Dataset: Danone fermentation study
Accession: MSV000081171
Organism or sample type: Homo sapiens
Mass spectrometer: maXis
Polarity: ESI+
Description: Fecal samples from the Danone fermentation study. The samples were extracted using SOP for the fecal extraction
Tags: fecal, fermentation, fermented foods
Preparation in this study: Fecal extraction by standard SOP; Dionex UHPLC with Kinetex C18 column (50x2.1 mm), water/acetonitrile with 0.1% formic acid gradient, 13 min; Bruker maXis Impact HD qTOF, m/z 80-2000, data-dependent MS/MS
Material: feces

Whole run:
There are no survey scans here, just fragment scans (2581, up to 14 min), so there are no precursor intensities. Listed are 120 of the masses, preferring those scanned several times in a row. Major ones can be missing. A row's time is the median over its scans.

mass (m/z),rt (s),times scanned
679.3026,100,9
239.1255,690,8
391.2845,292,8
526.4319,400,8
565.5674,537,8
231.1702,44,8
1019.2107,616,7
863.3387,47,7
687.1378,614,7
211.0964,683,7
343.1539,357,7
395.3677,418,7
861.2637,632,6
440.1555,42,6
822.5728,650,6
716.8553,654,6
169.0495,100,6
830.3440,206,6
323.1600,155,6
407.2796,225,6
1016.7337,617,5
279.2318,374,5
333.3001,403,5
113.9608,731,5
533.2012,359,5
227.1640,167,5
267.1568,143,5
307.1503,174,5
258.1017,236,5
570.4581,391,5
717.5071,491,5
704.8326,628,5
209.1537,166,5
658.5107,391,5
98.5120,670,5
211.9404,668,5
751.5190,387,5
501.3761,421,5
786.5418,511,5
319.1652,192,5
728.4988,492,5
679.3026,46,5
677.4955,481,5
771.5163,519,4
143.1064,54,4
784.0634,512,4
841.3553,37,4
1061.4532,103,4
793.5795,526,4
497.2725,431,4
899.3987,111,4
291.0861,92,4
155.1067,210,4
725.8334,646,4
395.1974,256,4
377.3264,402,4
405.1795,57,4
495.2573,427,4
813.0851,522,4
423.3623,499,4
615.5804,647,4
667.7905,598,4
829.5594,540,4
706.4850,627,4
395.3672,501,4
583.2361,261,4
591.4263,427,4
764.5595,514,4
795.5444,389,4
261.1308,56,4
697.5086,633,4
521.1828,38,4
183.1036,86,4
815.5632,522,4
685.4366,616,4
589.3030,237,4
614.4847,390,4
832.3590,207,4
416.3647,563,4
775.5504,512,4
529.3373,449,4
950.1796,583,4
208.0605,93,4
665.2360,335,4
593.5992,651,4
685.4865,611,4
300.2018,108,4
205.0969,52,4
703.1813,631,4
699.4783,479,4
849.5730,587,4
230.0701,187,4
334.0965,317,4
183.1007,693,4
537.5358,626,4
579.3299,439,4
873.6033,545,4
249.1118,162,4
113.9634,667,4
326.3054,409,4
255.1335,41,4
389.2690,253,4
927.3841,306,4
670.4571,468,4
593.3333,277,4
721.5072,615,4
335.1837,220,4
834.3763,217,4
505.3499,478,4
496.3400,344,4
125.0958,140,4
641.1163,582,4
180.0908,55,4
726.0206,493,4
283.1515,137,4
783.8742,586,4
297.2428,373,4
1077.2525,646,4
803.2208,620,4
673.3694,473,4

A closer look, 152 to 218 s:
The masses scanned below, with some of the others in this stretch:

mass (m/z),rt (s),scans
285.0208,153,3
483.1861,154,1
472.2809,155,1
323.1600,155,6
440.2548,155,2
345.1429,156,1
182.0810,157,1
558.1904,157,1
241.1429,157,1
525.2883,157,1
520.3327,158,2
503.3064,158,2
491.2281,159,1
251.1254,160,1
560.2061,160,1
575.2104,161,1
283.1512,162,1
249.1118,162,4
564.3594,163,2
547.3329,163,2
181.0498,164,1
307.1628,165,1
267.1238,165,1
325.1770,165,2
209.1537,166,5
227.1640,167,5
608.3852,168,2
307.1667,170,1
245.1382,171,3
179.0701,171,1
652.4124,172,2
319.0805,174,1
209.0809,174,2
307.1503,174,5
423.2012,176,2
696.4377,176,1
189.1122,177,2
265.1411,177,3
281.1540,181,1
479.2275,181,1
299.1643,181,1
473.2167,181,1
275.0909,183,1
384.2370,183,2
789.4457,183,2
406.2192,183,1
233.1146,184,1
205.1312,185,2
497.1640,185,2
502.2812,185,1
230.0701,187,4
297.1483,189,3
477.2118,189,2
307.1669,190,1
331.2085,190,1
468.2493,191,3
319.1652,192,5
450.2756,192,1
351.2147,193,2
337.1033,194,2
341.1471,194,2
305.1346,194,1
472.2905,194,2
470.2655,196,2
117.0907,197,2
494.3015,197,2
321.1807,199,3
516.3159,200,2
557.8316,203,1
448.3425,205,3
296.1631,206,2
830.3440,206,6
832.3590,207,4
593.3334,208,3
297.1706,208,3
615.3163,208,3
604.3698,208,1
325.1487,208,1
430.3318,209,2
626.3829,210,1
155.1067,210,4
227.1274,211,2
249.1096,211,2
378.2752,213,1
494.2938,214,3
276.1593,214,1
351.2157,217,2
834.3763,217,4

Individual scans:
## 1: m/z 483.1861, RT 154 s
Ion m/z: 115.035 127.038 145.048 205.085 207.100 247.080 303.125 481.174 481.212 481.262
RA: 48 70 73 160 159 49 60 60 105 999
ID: Ion formula probably C23H31O11+. This spectrum alone may not be enough to confirm it. Some main peaks are unassigned, so the spectrum may be mixed.

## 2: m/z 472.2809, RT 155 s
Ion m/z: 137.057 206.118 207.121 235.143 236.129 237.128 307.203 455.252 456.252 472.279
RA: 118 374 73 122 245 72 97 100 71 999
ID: Neutral losses: NH3 to 455.252.

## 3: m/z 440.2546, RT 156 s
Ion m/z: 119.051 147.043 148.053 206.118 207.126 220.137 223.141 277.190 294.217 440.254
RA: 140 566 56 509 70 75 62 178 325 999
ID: Ion C25H34N3O4+, likely [M+H]+ of C25H33N3O4; structure open. A better scan would help confirm this. Estimated probability 0.75.
Chance of each structure for C25H33N3O4 [M+H]+: 18% O=C(C=Cc1ccc(O)cc1)NCCCCNCCCNC(=O)CCc1ccc(O)cc1 (in silico); 3% O=C(C=Cc1ccc(O)cc1)NCCCNCCCCNC(=O)CCc1ccc(O)cc1 (in silico); 79% other

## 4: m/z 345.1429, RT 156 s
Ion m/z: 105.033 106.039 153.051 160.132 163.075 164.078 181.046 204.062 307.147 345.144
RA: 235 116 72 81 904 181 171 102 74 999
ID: By mass alone: 106.039 C5H4N3+, 105.033 C7H5O+.

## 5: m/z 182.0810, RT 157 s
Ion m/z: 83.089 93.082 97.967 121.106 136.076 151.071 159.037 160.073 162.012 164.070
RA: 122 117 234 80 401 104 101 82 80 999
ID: Peaks explained: 164.070 C9H10NO2+, 136.076 C8H10NO+. Ion C9H12NO3+, likely [M+H]+ of C9H11NO3; structure open. Estimated probability 0.99.
Chance of each structure for C9H11NO3 [M+H]+: 44% CCNc1c(O)cccc1C(=O)O; 56% other

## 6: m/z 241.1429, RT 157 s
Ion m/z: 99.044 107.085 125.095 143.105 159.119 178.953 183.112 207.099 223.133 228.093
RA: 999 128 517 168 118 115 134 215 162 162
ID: Ion formula probably C13H21O4+. A better scan would help confirm this. Estimated probability 0.90.

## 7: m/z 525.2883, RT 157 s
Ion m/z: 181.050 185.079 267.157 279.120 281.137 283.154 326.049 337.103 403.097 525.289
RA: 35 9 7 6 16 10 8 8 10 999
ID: The ion is C22H46NaO12+. Another ion of the same compound would help confirm this.

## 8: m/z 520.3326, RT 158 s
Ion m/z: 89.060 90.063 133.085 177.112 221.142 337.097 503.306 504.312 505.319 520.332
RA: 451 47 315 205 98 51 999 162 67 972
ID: Assigned product ions: 133.085 C6H13O3+, 89.060 C4H9O2+. The ion is C22H50NO12+.

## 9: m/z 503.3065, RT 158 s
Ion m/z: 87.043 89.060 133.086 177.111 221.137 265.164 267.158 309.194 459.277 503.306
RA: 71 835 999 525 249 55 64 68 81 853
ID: Peaks explained: 459.277 C20H43O11+, 221.137 C10H21O5+, 177.111 C8H17O4+, 133.086 C6H13O3+, 89.060 C4H9O2+, 87.043 C4H7O2+. [M+H]+ of C22H46O12: undecaethylene glycol, OCCOCCOCCOCCOCCOCCOCCOCCOCCOCCOCCO. Estimated probability 0.93.
Chance of each structure for C22H46O12 [M+H]+: 93% undecaethylene glycol, OCCOCCOCCOCCOCCOCCOCCOCCOCCOCCOCCO; 7% other

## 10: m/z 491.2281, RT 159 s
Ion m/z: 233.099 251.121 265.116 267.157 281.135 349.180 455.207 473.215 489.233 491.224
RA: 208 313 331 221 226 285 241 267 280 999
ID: Ion formula probably C26H35O9+. A better scan would help confirm this.

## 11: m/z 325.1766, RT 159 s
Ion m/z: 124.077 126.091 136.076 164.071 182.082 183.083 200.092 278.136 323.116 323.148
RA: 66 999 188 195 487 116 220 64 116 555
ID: Ion formula probably C16H25N2O5+. A better scan would help confirm this.

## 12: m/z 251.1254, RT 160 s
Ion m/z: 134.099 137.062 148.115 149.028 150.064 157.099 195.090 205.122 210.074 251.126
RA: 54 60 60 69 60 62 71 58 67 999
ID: Ion formula probably C12H20NaO4+. A better scan would help confirm this.

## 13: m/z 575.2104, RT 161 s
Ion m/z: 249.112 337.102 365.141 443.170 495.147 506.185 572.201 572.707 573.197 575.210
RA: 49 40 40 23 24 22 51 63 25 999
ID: Ion formula probably C27H36NaO12+. A better scan would help confirm this.

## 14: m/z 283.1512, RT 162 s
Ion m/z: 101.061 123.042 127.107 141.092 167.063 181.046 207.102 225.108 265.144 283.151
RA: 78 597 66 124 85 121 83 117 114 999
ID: Ion formula probably C13H24NaO5+. Another ion of the same compound would help confirm this. Estimated probability 0.67.

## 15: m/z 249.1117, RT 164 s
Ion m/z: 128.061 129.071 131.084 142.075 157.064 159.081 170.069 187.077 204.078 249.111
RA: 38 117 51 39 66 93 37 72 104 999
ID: The ion is C14H17O4+.

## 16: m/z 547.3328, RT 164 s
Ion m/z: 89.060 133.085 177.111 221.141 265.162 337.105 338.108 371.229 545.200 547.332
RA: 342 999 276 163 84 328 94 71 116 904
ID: Likely dodecaethylene glycol, OCCOCCOCCOCCOCCOCCOCCOCCOCCOCCOCCOCCO (C24H50O13, [M+H]+). A better scan would help confirm this. Estimated probability 0.74.
Chance of each structure for C24H50O13 [M+H]+: 74% dodecaethylene glycol, OCCOCCOCCOCCOCCOCCOCCOCCOCCOCCOCCOCCO; 11% OCCOCCOCCOCCOCCOCCCCOCCOCCOCCOCCOCCOO; 4% COC(COCCOCCOCCOCCOCCOCCOCCOCCOCCOCCO)OC; 11% other

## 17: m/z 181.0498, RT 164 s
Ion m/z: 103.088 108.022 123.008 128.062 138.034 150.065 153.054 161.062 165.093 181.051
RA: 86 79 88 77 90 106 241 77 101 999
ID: Neutral losses: CO to 153.054. By mass alone: 153.054 C8H9O3+.

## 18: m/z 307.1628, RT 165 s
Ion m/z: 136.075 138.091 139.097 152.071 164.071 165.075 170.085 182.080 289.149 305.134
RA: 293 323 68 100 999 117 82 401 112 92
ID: By mass alone: 152.071 C8H10NO2+, 139.097 C6H11N4+, 138.091 C8H12NO+, 136.075 C8H10NO+.

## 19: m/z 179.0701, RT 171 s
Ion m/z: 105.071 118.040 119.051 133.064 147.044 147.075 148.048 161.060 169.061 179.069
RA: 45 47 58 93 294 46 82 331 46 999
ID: Peaks explained: 161.060 C10H9O2+, 147.044 C9H7O2+, 133.064 C9H9O+. Ion C10H11O3+, likely [M+H]+ of C10H10O3; structure open. Estimated probability 0.91.
Chance of each structure for C10H10O3 [M+H]+: 13% 3-(3-hydroxy-4-methoxyphenyl)prop-2-enal, COc1ccc(C=CC=O)cc1O; 10% Coniferyl aldehyde, COc1cc(C=CC=O)ccc1O; 4% 3-(2-hydroxy-3-methoxyphenyl)prop-2-enal, COc1cccc(C=CC=O)c1O; 73% other

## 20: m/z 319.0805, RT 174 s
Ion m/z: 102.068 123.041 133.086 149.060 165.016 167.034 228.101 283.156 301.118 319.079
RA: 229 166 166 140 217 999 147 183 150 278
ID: Ion formula probably C16H15O7+. A better scan would help confirm this.

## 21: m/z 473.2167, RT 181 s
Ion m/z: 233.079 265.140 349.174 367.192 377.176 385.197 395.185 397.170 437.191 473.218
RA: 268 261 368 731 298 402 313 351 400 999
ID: Unassigned.

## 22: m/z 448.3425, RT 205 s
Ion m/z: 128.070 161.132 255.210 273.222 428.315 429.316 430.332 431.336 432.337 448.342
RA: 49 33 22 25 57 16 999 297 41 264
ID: The ion is C27H46NO4+.

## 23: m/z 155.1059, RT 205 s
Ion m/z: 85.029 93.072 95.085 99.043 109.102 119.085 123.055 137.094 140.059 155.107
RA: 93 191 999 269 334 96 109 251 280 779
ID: Neutral losses: H2O to 137.094, C4H8 to 99.043, C2H4O2 to 95.085. By mass alone: 95.085 C7H11+, 85.029 C4H5O2+.

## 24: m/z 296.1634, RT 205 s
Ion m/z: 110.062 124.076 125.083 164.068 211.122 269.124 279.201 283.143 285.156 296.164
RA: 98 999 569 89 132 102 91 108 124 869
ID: Ion formula probably C19H22NO2+. A better scan would help confirm this. Estimated probability 0.70.

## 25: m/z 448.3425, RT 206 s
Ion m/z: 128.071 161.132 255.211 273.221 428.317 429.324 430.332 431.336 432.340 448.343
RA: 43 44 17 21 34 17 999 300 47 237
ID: Assigned ions: 161.132 C12H17+, 128.071 C6H10NO2+. The ion is C27H46NO4+.

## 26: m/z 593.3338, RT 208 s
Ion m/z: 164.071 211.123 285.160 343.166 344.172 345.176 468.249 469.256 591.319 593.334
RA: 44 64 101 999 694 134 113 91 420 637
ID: Ion C33H45N4O6+, likely [M+H]+ of C33H44N4O6; structure open. Estimated probability 0.86. Class: Tetrapyrroles and derivatives.
Chance of each structure for C33H44N4O6 [M+H]+: 12% CCC1=C(C)C(=O)NC1CC1=NC(=Cc2[nH]c(CC3NC(=O)C(CC)C3C)c(C)c2CCC(=O)O)C(CCC(=O)O)=C1C (in silico); 4% CCC=C(C)C(Cc1[nH]c(C=C2N=C(CC3NC(=O)C(C)=C3CC)C(C)=C2CCC(=O)O)c(CCC(=O)O)c1C)NC=O; 84% other

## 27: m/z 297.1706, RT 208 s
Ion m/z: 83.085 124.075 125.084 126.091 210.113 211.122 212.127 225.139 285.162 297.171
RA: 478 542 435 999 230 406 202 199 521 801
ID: By mass alone: 124.075 C7H10NO+, 83.085 C6H11+.

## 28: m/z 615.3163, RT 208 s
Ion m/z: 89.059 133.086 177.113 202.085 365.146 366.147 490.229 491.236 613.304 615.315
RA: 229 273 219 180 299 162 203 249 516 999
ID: Elutes with scan 26, and together they fit one molecule, C33H44N4O6, as [M+H]+ there and [M+Na]+ here. So this ion is probably C33H44N4NaO6+.
Chance of each structure for C33H44N4O6 [M+Na]+: 34% Urobilinogen, CCC1=C(C)C(Cc2[nH]c(Cc3[nH]c(CC4NC(=O)C(C)=C4CC)c(C)c3CCC(=O)O)c(CCC(=O)O)c2C)NC1=O; 66% other

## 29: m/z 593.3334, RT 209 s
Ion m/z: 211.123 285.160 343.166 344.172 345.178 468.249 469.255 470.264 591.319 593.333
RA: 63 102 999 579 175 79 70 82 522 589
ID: Assigned ions: 470.264 C26H36N3O5+, 211.123 C14H15N2+. Ion C33H45N4O6+, likely [M+H]+ of C33H44N4O6; structure open.

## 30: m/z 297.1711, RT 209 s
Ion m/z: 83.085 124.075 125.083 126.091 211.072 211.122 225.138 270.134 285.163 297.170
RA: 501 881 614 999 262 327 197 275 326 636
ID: Candidate ion formulas, none certain: C17H21N4O+ 0.45. By mass alone: 126.091 C7H12NO+, 124.075 C7H10NO+, 83.085 C6H11+.

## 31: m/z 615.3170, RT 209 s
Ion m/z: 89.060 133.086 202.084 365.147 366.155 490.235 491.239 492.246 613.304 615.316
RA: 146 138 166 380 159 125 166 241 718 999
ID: Comes out with scan 26, and the two masses fit one molecule, C33H44N4O6, as [M+H]+ there and [M+Na]+ here. The ion is then C33H44N4NaO6+.

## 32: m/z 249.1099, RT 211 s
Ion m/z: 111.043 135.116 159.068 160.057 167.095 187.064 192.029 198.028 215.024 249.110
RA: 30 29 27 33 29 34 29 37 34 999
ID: Ion formula probably C12H18NaO4+. A better scan would help confirm this.

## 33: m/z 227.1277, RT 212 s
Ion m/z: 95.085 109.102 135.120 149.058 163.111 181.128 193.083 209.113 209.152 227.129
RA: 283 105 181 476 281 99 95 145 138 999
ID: Neutral losses: CH2O2 + H2O to 163.111, C5H8O4 to 95.085. By mass alone: 163.111 C11H15O+, 95.085 C7H11+.

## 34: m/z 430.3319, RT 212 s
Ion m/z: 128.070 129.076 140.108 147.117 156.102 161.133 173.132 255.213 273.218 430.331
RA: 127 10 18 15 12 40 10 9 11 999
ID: Assigned ions: 173.132 C13H17+, 156.102 C8H14NO2+, 147.117 C11H15+, 128.070 C6H10NO2+. Ion C27H44NO3+, likely [M+H]+ of C27H43NO3; structure open. Estimated probability 0.85.

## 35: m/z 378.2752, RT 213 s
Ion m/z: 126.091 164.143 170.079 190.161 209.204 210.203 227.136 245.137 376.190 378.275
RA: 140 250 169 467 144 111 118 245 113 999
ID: By mass alone: 164.143 C11H18N+, 126.091 C7H12NO+.

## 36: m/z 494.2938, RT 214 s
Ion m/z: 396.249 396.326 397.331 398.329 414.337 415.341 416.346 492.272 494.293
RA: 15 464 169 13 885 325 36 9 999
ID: Ion C27H44NO5S+, likely [M+H]+ of C27H43NO5S; structure open.

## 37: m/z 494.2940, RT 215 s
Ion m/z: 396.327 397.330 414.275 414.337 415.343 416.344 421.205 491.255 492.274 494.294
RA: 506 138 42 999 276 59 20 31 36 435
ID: The ion is C27H44NO5S+.

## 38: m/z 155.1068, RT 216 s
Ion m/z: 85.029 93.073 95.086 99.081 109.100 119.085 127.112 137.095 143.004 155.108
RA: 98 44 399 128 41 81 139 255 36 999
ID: Neutral losses: H2O to 137.095, CO to 127.112, 2 H2O to 119.085, C2H4O2 to 95.086. By mass alone: 127.112 C8H15O+, 85.029 C4H5O2+.

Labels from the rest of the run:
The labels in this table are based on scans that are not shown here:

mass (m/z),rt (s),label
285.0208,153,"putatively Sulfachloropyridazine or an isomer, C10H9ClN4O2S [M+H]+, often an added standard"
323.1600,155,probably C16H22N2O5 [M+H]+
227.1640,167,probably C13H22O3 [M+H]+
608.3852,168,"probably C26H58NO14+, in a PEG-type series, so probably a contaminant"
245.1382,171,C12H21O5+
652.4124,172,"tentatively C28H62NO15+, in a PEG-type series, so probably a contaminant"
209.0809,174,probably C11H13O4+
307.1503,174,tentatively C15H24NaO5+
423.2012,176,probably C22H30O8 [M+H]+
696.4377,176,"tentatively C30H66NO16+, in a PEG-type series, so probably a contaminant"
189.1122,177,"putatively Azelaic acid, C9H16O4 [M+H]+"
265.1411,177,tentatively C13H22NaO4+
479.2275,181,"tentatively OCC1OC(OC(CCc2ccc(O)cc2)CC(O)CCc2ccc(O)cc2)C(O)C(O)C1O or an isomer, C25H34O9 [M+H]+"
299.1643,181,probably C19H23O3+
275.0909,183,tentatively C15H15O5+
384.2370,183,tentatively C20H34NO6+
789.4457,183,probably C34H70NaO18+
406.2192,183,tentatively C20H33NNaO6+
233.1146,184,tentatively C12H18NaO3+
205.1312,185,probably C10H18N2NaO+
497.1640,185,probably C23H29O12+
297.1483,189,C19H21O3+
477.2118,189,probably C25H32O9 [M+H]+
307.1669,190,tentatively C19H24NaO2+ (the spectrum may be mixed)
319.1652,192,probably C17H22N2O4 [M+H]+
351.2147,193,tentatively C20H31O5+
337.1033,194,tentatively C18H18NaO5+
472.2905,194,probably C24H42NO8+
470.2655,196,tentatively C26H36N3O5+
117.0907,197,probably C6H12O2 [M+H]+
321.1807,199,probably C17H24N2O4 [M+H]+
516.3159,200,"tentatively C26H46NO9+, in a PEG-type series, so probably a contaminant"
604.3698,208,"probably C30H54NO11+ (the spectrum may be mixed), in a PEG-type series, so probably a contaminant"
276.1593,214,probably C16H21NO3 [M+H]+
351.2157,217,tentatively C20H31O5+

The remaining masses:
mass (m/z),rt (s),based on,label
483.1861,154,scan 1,tentatively C23H31O11+ (the spectrum may be mixed)
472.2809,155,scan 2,unassigned
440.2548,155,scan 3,probably C25H33N3O4 [M+H]+
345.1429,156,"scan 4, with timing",probably [M+Na]+ of the molecule that gives 323.1600 (C16H22N2O5)
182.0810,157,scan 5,probably C9H11NO3 [M+H]+
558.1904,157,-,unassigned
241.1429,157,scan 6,tentatively C13H21O4+
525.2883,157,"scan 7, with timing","probably [M+Na]+ of the molecule that gives 503.3064 (undecaethylene glycol), usually a lab contaminant"
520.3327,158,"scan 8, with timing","probably [M+NH4]+ of the molecule that gives 503.3064 (undecaethylene glycol), usually a lab contaminant"
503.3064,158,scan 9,"undecaethylene glycol, C22H46O12 [M+H]+, usually a lab contaminant"
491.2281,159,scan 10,tentatively C26H35O9+
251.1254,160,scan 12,tentatively C12H20NaO4+
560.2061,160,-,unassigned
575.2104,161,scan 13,tentatively C27H36NaO12+
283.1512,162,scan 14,tentatively C13H24NaO5+
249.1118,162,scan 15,probably C14H17O4+
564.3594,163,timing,"probably [M+NH4]+ of the molecule that gives 547.3329 (likely dodecaethylene glycol), usually a lab contaminant"
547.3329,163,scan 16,"likely dodecaethylene glycol, C24H50O13 [M+H]+, usually a lab contaminant"
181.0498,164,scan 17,unassigned
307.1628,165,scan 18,unassigned
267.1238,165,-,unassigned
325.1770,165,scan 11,tentatively C16H25N2O5+
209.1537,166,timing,probably [M+H-H2O]+ of the molecule that gives 227.1640 (C13H22O3)
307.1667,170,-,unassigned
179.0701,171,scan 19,probably C10H10O3 [M+H]+
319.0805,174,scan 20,tentatively C16H15O7+
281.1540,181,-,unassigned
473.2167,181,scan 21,unassigned
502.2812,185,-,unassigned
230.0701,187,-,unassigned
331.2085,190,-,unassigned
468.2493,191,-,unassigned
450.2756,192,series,"likely an ethoxylated polymer, one of a series with steps of C2H4O"
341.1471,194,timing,probably [M+Na]+ of the molecule that gives 319.1652 (C17H22N2O4)
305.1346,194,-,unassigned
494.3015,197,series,"likely an ethoxylated polymer, one of a series with steps of C2H4O"
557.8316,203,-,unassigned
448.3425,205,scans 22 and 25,probably C27H46NO4+
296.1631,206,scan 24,tentatively C19H22NO2+
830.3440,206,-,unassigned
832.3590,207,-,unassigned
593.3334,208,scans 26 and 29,probably C33H44N4O6 [M+H]+
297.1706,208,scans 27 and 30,unassigned
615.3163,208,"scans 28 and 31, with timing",probably [M+Na]+ of the molecule that gives 593.3334 (C33H44N4O6)
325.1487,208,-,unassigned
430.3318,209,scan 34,probably C27H43NO3 [M+H]+
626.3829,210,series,"likely an ethoxylated polymer, one of a series with steps of C2H4O"
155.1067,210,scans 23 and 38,unassigned
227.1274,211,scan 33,unassigned
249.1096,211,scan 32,tentatively C12H18NaO4+
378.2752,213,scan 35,unassigned
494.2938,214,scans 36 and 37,probably C27H43NO5S [M+H]+
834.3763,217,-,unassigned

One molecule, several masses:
- At 155 s, 2 masses probably come from one molecule, C16H22N2O5: 323.1600 [M+H]+ and 345.1429 [M+Na]+.
- At 158 s, 3 masses probably come from one molecule, undecaethylene glycol (C22H46O12), usually a lab contaminant: 503.3064 [M+H]+, 525.2883 [M+Na]+ and 520.3327 [M+NH4]+.
- At 163 s, 2 masses probably come from one molecule, likely dodecaethylene glycol (C24H50O13), usually a lab contaminant: 547.3329 [M+H]+ and 564.3594 [M+NH4]+.
- At 167 s, 2 masses probably come from one molecule, C13H22O3: 227.1640 [M+H]+ and 209.1537 [M+H-H2O]+.
- At 192 s, 2 masses probably come from one molecule, C17H22N2O4: 319.1652 [M+H]+ and 341.1471 [M+Na]+.
- At 208 s, 2 masses probably come from one molecule, C33H44N4O6: 593.3334 [M+H]+ and 615.3163 [M+Na]+.